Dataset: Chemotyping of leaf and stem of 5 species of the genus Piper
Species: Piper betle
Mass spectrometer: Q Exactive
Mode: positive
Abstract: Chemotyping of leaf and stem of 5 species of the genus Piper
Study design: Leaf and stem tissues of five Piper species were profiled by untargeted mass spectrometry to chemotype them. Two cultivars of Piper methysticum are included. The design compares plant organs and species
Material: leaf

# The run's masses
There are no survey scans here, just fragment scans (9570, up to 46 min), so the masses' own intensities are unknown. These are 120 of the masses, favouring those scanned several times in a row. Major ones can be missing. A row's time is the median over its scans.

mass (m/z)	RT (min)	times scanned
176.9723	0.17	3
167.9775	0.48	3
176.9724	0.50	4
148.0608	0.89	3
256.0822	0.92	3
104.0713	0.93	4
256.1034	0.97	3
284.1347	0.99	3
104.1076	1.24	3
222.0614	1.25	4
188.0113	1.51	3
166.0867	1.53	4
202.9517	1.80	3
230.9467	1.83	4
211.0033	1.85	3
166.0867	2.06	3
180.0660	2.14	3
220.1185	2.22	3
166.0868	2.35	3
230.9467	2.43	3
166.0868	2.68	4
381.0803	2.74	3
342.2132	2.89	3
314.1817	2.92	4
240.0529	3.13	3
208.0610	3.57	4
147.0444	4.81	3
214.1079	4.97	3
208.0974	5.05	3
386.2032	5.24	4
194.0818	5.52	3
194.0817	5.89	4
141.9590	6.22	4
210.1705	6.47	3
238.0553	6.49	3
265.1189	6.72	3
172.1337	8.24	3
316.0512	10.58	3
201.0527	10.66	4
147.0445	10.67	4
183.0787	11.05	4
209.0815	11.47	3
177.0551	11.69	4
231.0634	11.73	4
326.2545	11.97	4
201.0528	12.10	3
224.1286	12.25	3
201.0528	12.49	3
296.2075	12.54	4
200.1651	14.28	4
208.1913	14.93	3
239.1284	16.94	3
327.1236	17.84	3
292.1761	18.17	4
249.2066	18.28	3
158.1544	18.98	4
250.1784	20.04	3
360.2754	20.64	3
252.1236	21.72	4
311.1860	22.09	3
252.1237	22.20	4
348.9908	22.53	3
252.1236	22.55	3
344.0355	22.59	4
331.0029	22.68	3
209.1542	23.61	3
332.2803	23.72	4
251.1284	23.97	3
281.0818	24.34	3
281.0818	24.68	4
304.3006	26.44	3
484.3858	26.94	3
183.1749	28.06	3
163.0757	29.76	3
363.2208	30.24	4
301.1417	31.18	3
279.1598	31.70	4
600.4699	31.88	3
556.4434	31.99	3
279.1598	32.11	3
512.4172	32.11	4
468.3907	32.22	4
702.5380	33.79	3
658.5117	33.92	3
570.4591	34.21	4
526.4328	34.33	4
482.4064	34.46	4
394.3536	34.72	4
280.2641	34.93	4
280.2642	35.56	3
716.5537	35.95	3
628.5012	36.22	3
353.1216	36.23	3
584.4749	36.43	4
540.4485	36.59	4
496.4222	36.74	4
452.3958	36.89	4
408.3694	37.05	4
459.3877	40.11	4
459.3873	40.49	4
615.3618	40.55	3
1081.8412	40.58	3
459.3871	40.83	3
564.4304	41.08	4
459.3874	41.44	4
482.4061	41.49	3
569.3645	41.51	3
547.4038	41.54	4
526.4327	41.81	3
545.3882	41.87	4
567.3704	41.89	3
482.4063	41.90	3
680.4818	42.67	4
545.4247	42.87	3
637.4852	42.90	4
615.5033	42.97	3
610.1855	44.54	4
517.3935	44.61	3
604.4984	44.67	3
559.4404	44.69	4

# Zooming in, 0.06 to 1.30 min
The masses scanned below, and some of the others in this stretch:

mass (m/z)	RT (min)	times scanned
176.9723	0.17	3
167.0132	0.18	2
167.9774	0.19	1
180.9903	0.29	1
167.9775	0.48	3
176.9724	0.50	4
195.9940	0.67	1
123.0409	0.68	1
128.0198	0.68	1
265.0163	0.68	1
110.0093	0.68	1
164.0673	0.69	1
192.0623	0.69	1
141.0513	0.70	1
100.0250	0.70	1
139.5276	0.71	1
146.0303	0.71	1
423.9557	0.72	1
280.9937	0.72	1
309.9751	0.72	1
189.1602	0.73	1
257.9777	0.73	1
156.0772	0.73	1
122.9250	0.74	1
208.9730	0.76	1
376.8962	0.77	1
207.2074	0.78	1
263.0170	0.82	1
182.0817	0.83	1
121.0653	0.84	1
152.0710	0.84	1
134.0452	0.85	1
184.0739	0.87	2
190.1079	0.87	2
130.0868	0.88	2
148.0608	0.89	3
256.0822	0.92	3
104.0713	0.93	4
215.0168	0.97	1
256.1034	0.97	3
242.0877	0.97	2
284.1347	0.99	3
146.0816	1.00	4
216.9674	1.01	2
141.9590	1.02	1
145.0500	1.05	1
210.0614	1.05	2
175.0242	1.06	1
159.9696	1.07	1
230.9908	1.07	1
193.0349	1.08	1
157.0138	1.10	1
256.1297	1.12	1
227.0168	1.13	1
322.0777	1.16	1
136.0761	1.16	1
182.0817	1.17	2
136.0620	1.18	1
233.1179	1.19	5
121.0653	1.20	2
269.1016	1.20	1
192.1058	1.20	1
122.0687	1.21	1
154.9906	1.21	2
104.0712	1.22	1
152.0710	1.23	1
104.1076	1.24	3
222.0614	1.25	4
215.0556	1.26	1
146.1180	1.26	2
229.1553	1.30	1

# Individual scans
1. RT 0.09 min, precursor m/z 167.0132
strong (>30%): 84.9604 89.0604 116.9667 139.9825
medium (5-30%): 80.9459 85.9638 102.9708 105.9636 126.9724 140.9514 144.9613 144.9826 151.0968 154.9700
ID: Likely inorganic or metal-containing ion. (p = 0.80)

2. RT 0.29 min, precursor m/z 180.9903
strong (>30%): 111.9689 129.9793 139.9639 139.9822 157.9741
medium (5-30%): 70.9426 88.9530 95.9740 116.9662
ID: Likely inorganic or metal-containing ion. (p = 0.80)

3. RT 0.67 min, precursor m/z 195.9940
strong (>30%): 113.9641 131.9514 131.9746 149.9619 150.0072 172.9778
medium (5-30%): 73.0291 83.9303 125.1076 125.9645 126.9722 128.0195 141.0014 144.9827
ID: Likely inorganic or metal-containing ion. (p = 0.80)

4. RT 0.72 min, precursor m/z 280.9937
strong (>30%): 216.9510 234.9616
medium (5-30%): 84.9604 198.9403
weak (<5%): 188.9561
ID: Likely inorganic or metal-containing ion. (p = 0.80)

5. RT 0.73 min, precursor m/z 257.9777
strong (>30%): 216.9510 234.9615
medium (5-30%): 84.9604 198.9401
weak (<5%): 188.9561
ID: Likely inorganic or metal-containing ion. (p = 0.80)

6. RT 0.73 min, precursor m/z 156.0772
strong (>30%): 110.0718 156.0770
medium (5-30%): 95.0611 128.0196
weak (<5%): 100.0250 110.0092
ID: Tentatively histidine, NC(Cc1c[nH]cn1)C(=O)O (C6H9N3O2, [M+H]+). (p = 0.62).
Annotated peaks: 156.0770 C6H10N3O2+ (precursor); 110.0718 C5H8N3+ loss of CH2O2; 95.0611 C5H7N2+ loss of CH3NO2
Chance of each structure for C6H9N3O2 [M+H]+: histidine, NC(Cc1c[nH]cn1)C(=O)O (0.62); other (0.38)

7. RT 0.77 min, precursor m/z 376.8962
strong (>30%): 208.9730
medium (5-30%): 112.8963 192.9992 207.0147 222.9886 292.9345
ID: Likely inorganic or metal-containing ion. (p = 0.80)

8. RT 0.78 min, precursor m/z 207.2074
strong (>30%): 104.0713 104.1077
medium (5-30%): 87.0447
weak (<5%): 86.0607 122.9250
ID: The ion at 104.1077 would be the monomer if this is a proton-bound dimer.

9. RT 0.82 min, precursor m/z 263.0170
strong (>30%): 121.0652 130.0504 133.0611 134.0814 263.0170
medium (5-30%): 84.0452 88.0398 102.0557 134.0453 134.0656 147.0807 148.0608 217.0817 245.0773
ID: Small ions: 130.0504 C5H8NO3+, 88.0398 C3H6NO2+.

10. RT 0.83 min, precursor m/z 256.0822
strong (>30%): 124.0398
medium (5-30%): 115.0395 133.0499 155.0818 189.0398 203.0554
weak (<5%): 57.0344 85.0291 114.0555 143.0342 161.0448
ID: Tentatively ribosylnicotinic acid, O=C([O-])c1ccc[n+](C2OC(CO)C(O)C2O)c1 (C11H13NO6, [M+H]+). (p = 0.67).
Annotated peaks: 203.0554 C8H11O6+ loss of C3H3N; 189.0398 C7H9O6+ loss of C4H5N; 161.0448 C6H9O5+ loss of C5H5NO; 133.0499 C5H9O4+ loss of C6H5NO2; 124.0398 C6H6NO2+ loss of C5H8O4; 115.0395 C5H7O3+ loss of C6H7NO3; 114.0555 C5H8NO2+ loss of C6H6O4
Chance of each structure for C11H13NO6 [M+H]+: ribosylnicotinic acid, O=C([O-])c1ccc[n+](C2OC(CO)C(O)C2O)c1 (0.67); O=C([O-])c1ccc[n+](C2OCC(O)C(O)C2O)c1 (0.06); other (0.27)

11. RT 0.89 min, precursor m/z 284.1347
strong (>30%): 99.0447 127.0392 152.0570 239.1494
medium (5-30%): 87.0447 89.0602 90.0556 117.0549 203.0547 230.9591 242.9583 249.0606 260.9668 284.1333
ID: Small ions: 117.0549 C5H9O3+, 90.0556 C3H8NO2+, 89.0602 C4H9O2+. Possible markers: 89.0602 (polyethylene glycol unit).

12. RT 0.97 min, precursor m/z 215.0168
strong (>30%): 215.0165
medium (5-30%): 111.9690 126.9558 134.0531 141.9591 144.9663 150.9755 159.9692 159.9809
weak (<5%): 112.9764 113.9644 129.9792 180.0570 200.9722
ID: Ion formula C6H8NaO7+; adduct and structure open. This ion alone may not settle the call.

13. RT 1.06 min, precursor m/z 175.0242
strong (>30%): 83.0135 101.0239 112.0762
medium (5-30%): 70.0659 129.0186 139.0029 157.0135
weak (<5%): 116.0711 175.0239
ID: Neutral losses: H2O to 157.0135, CH2O2 to 129.0186, C2H2O3 to 101.0239. Small ions: 157.0135 C6H5O5+, 129.0186 C5H5O4+, 101.0239 C4H5O3+.

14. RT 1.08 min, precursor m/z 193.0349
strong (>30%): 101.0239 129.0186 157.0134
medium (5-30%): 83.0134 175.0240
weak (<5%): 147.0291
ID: Ion C6H9O7+, likely [M+H]+ of C6H8O7; structure open. (p = 0.98). Class: Carboxylic acids and derivatives.
Annotated peaks: 175.0240 C6H7O6+ loss of H2O; 157.0134 C6H5O5+ loss of 2 H2O; 129.0186 C5H5O4+ loss of CH2O2 + H2O; 101.0239 C4H5O3+ loss of C2H4O4; 83.0134 C4H3O2+ loss of C2H6O5
Chance of each structure for C6H8O7 [M+H]+: 3-hydroxypropane-1,1,3-tricarboxylic acid, O=C(O)C(O)CC(C(=O)O)C(=O)O (0.12); Isocitric acid, O=C(O)CC(C(=O)O)C(O)C(=O)O (0.12); 2-(formyloxymethyl)-3-hydroxybutanedioic acid, O=COCC(C(=O)O)C(O)C(=O)O (0.07); Citric acid, O=C(O)CC(O)(CC(=O)O)C(=O)O (0.07); 5-dehydro-4-deoxy-glucaric acid, O=C(O)C(=O)CC(O)C(O)C(=O)O (0.06); other (0.56)

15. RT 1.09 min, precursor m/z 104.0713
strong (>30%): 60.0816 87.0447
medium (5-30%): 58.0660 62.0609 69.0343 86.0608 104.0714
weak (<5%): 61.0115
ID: [M+H]+ of C4H9NO2, probably gamma-Aminobutyric acid, NCCCC(=O)O. (p = 0.72).
Annotated peaks: 104.0714 C4H10NO2+ (precursor); 87.0447 C4H7O2+ loss of NH3; 86.0608 C4H8NO+ loss of H2O; 69.0343 C4H5O+ loss of H2O + NH3; 62.0609 C2H8NO+ loss of C2H2O; 60.0816 C3H10N+ loss of CO2; 58.0660 C3H8N+ loss of CH2O2
Chance of each structure for C4H9NO2 [M+H]+: gamma-Aminobutyric acid, NCCCC(=O)O (0.72); other (0.28)

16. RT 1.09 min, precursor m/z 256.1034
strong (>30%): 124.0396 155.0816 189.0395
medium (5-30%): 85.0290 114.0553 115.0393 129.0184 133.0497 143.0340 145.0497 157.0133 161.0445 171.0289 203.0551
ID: Ion formula C8H18NO8+; adduct and structure open. (p = 1.00).
Annotated peaks: 203.0551 C8H11O6+ loss of 2 H2O + NH3; 189.0395 C7H9O6+; 171.0289 C7H7O5+; 161.0445 C6H9O5+; 157.0133 C6H5O5+; 145.0497 C6H9O4+; 143.0340 C6H7O4+; 133.0497 C5H9O4+ loss of C3H9NO4; 129.0184 C5H5O4+; 115.0393 C5H7O3+; 85.0290 C4H5O2+

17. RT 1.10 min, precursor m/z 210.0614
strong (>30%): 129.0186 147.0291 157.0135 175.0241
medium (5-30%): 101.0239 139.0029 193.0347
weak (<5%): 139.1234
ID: Elutes with scan 14, and together they fit one molecule, C6H8O7, as [M+H]+ there and [M+NH4]+ here. Citric acid, C6H8O7, [M+NH4]+, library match (level 2). SMILES O=C(O)CC(O)(CC(=O)O)C(=O)O. Class: Carboxylic acids and derivatives.
Annotated peaks: 193.0347 C6H9O7+ loss of NH3; 175.0241 C6H7O6+ loss of H2O + NH3; 157.0135 C6H5O5+ loss of 2 H2O + NH3; 147.0291 C5H7O5+ loss of CH5NO2; 129.0186 C5H5O4+

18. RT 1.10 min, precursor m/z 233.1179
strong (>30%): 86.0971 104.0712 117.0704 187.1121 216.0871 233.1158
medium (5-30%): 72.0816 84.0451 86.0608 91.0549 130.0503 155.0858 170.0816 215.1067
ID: Neutral losses: H2O to 215.1067, CH2O2 to 187.1121. Small ions: 155.0858 C12H11+, 117.0704 C9H9+, 91.0549 C7H7+. Possible markers: 91.0549 (benzyl or tropylium).

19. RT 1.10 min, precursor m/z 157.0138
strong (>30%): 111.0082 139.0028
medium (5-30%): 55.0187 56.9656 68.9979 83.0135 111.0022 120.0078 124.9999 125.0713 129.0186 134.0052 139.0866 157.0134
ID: Ion C6H5O5+, likely [M+H]+ of C6H4O5; structure open. (p = 0.83).
Annotated peaks: 157.0134 C6H5O5+ (precursor); 129.0186 C5H5O4+ loss of CO; 111.0082 C5H3O3+ loss of CH2O2; 83.0135 C4H3O2+ loss of C2H2O3; 68.9979 C3HO2+ loss of C3H4O3; 55.0187 C3H3O+ loss of C3H2O4
Chance of each structure for C6H4O5 [M+H]+: 2-hydroxy-6-oxopyran-4-carboxylic acid, O=C(O)c1cc(O)oc(=O)c1 (0.10); other (0.90)

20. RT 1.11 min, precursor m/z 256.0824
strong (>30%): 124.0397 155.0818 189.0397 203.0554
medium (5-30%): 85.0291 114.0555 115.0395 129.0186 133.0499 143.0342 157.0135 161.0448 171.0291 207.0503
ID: Tentatively ribosylnicotinic acid, O=C([O-])c1ccc[n+](C2OC(CO)C(O)C2O)c1 (C11H13NO6, [M+H]+). (p = 0.64).
Annotated peaks: 203.0554 C8H11O6+ loss of C3H3N; 189.0397 C7H9O6+ loss of C4H5N; 171.0291 C7H7O5+ loss of C4H7NO; 161.0448 C6H9O5+ loss of C5H5NO; 157.0135 C6H5O5+ loss of C5H9NO; 143.0342 C6H7O4+ loss of C5H7NO2; 133.0499 C5H9O4+ loss of C6H5NO2; 129.0186 C5H5O4+ loss of C6H9NO2; 124.0397 C6H6NO2+ loss of C5H8O4; 115.0395 C5H7O3+ loss of C6H7NO3; 114.0555 C5H8NO2+ loss of C6H6O4; 85.0291 C4H5O2+ loss of C7H9NO4
Chance of each structure for C11H13NO6 [M+H]+: ribosylnicotinic acid, O=C([O-])c1ccc[n+](C2OC(CO)C(O)C2O)c1 (0.64); O=C([O-])c1ccc[n+](C2OCC(O)C(O)C2O)c1 (0.06); other (0.30)

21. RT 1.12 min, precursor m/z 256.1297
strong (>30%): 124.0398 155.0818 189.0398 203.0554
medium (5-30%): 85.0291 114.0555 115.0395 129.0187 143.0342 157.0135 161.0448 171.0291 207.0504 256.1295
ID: Small ions: 155.0818 C7H11N2O2+, 143.0342 C6H7O4+, 129.0187 C5H5O4+, 124.0398 C6H6NO2+, 115.0395 C5H7O3+, 114.0555 C5H8NO2+.

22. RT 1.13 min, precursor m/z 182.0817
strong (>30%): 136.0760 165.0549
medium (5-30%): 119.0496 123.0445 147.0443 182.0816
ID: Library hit: Tyrosine; C9H11NO3; [M+H]+; NC(Cc1ccc(O)cc1)C(=O)O.
Annotated peaks: 182.0816 C9H12NO3+ (precursor); 165.0549 C9H9O3+ loss of NH3; 147.0443 C9H7O2+ loss of H2O + NH3; 136.0760 C8H10NO+ loss of CH2O2; 123.0445 C7H7O2+ loss of C2H5NO; 119.0496 C8H7O+ loss of CH5NO2

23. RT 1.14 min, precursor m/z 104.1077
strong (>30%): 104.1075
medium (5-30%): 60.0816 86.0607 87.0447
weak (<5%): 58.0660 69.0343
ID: Ion formula C5H14NO+; adduct and structure open.

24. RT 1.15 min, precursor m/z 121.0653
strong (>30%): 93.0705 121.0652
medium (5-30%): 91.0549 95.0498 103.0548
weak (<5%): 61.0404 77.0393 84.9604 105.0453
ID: Ion formula C8H9O+; adduct and structure open. (p = 1.00).
Annotated peaks: 121.0652 C8H9O+ (precursor); 103.0548 C8H7+ loss of H2O; 95.0498 C6H7O+ loss of C2H2; 93.0705 C7H9+ loss of CO; 91.0549 C7H7+ loss of CH2O; 77.0393 C6H5+ loss of C2H4O

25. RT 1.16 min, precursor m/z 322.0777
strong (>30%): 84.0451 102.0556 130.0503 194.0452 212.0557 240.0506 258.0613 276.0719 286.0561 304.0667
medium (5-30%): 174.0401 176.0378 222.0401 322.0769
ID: Ion C11H16NO10+, likely [M+H]+ of C11H15NO10; structure open. (p = 0.99). Class: Carboxylic acids and derivatives.
Annotated peaks: 322.0769 C11H16NO10+ (precursor); 304.0667 C11H14NO9+ loss of H2O; 286.0561 C11H12NO8+ loss of 2 H2O; 276.0719 C10H14NO8+ loss of CH2O2; 258.0613 C10H12NO7+ loss of CH2O2 + H2O; 240.0506 C10H10NO6+; 222.0401 C10H8NO5+; 212.0557 C9H10NO5+ loss of C2H6O5; 194.0452 C9H8NO4+; 174.0401 C6H8NO5+ loss of C5H8O5; 130.0503 C5H8NO3+ loss of C6H8O7; 102.0556 C4H8NO2+; 84.0451 C4H6NO+
Chance of each structure for C11H15NO10 [M+H]+: O=C(O)CCC(NC(=O)CC(O)(CC(=O)O)C(=O)O)C(=O)O (0.37); O=C(O)CCC(NC(=O)C(O)(CC(=O)O)CC(=O)O)C(=O)O (0.11); NC(CCC(=O)O)C(=O)OC(CC(=O)O)(CC(=O)O)C(=O)O (0.06); other (0.46)

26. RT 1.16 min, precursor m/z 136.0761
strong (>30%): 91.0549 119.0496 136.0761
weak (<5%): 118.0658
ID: Ion formula C8H10NO+; adduct and structure open. Possibly formed in the source. (p = 1.00).
Annotated peaks: 136.0761 C8H10NO+ (precursor); 119.0496 C8H7O+ loss of NH3; 118.0658 C8H8N+ loss of H2O; 91.0549 C7H7+ loss of CH3NO

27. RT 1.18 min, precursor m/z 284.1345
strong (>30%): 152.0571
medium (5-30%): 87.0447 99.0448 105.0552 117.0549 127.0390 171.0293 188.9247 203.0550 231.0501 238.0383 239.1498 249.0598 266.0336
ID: Ion formula C10H22NO8+; adduct and structure open. This scan alone may not settle the call. Much of the strong signal is not assigned to this ion.

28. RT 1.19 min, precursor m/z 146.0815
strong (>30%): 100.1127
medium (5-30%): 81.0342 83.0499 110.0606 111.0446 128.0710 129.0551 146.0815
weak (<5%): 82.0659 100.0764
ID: Ion C6H12NO3+, likely [M+H]+ of C6H11NO3; structure open. Much of the strong signal is not assigned to this ion.

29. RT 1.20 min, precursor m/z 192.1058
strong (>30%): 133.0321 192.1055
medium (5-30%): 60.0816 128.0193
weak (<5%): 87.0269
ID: Ion formula C8H18NO2S+; adduct and structure open. (p = 1.00).
Annotated peaks: 192.1055 C8H18NO2S+ (precursor); 133.0321 C5H9O2S+ loss of C3H9N; 87.0269 C4H7S+ loss of C4H11NO2; 60.0816 C3H10N+ loss of C5H8O2S

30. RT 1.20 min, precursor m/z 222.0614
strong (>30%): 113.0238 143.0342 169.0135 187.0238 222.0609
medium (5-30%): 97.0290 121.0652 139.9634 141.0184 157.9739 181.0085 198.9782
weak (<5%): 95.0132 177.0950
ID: Ion C7H12NO7+, likely [M+NH4]+ of C7H8O7; structure open. (p = 0.93).
Annotated peaks: 222.0609 C7H12NO7+ (precursor); 187.0238 C7H7O6+ loss of H2O + NH3; 169.0135 C7H5O5+ loss of 2 H2O + NH3; 143.0342 C6H7O4+ loss of CH5NO3; 141.0184 C6H5O4+; 113.0238 C5H5O3+ loss of C2H7NO4; 97.0290 C5H5O2+ loss of C2H7NO5

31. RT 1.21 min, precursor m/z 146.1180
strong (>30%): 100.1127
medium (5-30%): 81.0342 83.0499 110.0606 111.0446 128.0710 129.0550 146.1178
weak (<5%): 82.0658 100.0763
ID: Ion formula C7H16NO2+; adduct and structure open. (p = 1.00). Class: Carboxylic acids and derivatives.
Annotated peaks: 146.1178 C7H16NO2+ (precursor); 100.1127 C6H14N+ loss of CH2O2; 83.0499 C5H7O+

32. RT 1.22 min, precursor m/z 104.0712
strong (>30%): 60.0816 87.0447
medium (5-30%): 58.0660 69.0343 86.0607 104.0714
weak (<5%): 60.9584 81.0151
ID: Tentatively gamma-Aminobutyric acid, NCCCC(=O)O (C4H9NO2, [M+H]+). (p = 0.58).
Annotated peaks: 104.0714 C4H10NO2+ (precursor); 87.0447 C4H7O2+ loss of NH3; 86.0607 C4H8NO+ loss of H2O; 69.0343 C4H5O+ loss of H2O + NH3; 60.0816 C3H10N+ loss of CO2; 58.0660 C3H8N+ loss of CH2O2
Chance of each structure for C4H9NO2 [M+H]+: gamma-Aminobutyric acid, NCCCC(=O)O (0.58); 3-Aminobutanoic acid, CC(N)CC(=O)O (0.04); other (0.38)

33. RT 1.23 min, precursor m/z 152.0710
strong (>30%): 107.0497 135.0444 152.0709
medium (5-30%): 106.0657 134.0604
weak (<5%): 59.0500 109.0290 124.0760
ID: Ion formula C8H10NO2+; adduct and structure open. (p = 1.00).
Annotated peaks: 152.0709 C8H10NO2+ (precursor); 135.0444 C8H7O2+ loss of NH3; 134.0604 C8H8NO+ loss of H2O; 109.0290 C6H5O2+ loss of C2H5N; 107.0497 C7H7O+ loss of CH3NO; 106.0657 C7H8N+ loss of CH2O2
Chance of each structure for C8H9NO2 [M+H]+: 2-Phenoxyacetamide, NC(=O)COc1ccccc1 (0.14); phenyl 2-aminoacetate, NCC(=O)Oc1ccccc1 (0.03); other (0.83)

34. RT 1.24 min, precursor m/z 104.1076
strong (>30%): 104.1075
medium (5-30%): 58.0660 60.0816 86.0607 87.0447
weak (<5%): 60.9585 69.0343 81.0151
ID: Ion formula C5H14NO+; adduct and structure open.

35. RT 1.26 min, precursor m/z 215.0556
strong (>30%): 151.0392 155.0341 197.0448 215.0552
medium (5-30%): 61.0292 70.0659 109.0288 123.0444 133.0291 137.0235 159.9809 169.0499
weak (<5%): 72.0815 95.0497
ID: Ion C9H11O6+, likely [M+H]+ of C9H10O6; structure open. (p = 0.78).
Annotated peaks: 215.0552 C9H11O6+ (precursor); 197.0448 C9H9O5+ loss of H2O; 169.0499 C8H9O4+ loss of CH2O2; 155.0341 C7H7O4+ loss of C2H4O2; 151.0392 C8H7O3+ loss of CH2O2 + H2O; 137.0235 C7H5O3+ loss of C2H6O3; 133.0291 C8H5O2+; 123.0444 C7H7O2+ loss of C2H4O4; 109.0288 C6H5O2+ loss of C3H6O4; 95.0497 C6H7O+ loss of C3H4O5; 61.0292 C2H5O2+ loss of C7H6O4

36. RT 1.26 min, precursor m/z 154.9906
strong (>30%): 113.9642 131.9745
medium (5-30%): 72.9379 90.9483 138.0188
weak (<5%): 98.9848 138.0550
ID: Likely inorganic or metal-containing ion. (p = 0.80)

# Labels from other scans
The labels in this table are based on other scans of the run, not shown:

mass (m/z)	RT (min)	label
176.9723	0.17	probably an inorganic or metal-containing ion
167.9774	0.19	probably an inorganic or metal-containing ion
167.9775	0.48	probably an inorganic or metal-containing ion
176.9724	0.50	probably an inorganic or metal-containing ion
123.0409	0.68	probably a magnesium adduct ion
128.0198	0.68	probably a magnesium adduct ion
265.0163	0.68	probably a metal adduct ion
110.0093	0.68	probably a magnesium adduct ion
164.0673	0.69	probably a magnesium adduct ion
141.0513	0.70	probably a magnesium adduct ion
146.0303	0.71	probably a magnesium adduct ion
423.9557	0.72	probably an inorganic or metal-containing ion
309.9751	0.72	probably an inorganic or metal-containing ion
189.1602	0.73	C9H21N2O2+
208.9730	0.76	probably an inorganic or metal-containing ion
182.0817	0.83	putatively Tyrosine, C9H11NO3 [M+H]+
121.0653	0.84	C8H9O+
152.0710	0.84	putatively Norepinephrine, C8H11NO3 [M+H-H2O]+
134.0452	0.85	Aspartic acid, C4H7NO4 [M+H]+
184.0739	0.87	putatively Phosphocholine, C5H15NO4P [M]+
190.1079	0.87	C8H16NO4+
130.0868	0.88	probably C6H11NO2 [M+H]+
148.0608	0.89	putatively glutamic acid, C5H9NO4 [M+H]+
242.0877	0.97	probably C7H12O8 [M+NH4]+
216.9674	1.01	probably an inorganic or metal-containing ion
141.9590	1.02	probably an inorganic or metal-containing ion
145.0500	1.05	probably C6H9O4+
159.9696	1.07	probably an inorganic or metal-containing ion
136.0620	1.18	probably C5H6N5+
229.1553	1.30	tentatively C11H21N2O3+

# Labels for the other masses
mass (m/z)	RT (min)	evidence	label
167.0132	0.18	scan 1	probably an inorganic or metal-containing ion
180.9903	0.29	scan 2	probably an inorganic or metal-containing ion
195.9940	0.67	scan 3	probably an inorganic or metal-containing ion
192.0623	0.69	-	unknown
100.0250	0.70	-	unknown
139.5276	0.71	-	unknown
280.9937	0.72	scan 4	probably an inorganic or metal-containing ion
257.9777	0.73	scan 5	probably an inorganic or metal-containing ion
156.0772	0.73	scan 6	tentatively histidine, C6H9N3O2 [M+H]+
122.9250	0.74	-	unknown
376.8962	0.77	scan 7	probably an inorganic or metal-containing ion
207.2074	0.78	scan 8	unknown
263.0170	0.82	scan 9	unknown
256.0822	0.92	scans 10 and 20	tentatively ribosylnicotinic acid, C11H13NO6 [M+H]+
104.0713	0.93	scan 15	likely gamma-Aminobutyric acid, C4H9NO2 [M+H]+
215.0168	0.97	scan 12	probably C6H8NaO7+
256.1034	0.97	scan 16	C8H18NO8+
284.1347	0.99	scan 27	probably C10H22NO8+ (the spectrum may be mixed)
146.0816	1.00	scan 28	probably C6H11NO3 [M+H]+ (the spectrum may be mixed)
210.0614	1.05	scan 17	putatively Citric acid, C6H8O7 [M+NH4]+
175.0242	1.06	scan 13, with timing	probably [M+H-H2O]+ of the molecule that gives 210.0614 (putatively Citric acid)
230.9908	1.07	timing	probably [M+K]+ of the molecule that gives 210.0614 (putatively Citric acid)
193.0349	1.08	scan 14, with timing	probably [M+H]+ of the molecule that gives 210.0614 (putatively Citric acid)
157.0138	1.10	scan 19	probably C6H4O5 [M+H]+
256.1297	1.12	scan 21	unknown
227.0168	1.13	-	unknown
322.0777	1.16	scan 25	probably C11H15NO10 [M+H]+
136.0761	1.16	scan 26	C8H10NO+
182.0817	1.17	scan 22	putatively Tyrosine, C9H11NO3 [M+H]+
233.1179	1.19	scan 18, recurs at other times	unknown (perhaps background, or a peak's tail)
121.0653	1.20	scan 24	C8H9O+
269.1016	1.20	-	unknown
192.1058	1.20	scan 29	C8H18NO2S+
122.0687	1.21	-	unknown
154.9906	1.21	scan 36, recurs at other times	probably an inorganic or metal-containing ion (perhaps background, or a peak's tail)
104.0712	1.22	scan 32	tentatively gamma-Aminobutyric acid, C4H9NO2 [M+H]+
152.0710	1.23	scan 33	C8H10NO2+
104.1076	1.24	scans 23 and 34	probably C5H14NO+
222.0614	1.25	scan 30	probably C7H8O7 [M+NH4]+
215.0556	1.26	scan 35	probably C9H10O6 [M+H]+
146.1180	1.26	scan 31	C7H16NO2+

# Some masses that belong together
- At 1.05 min, 4 masses probably come from one molecule, putatively Citric acid (C6H8O7): 210.0614 [M+NH4]+, 193.0349 [M+H]+, 230.9908 [M+K]+ and 175.0242 [M+H-H2O]+.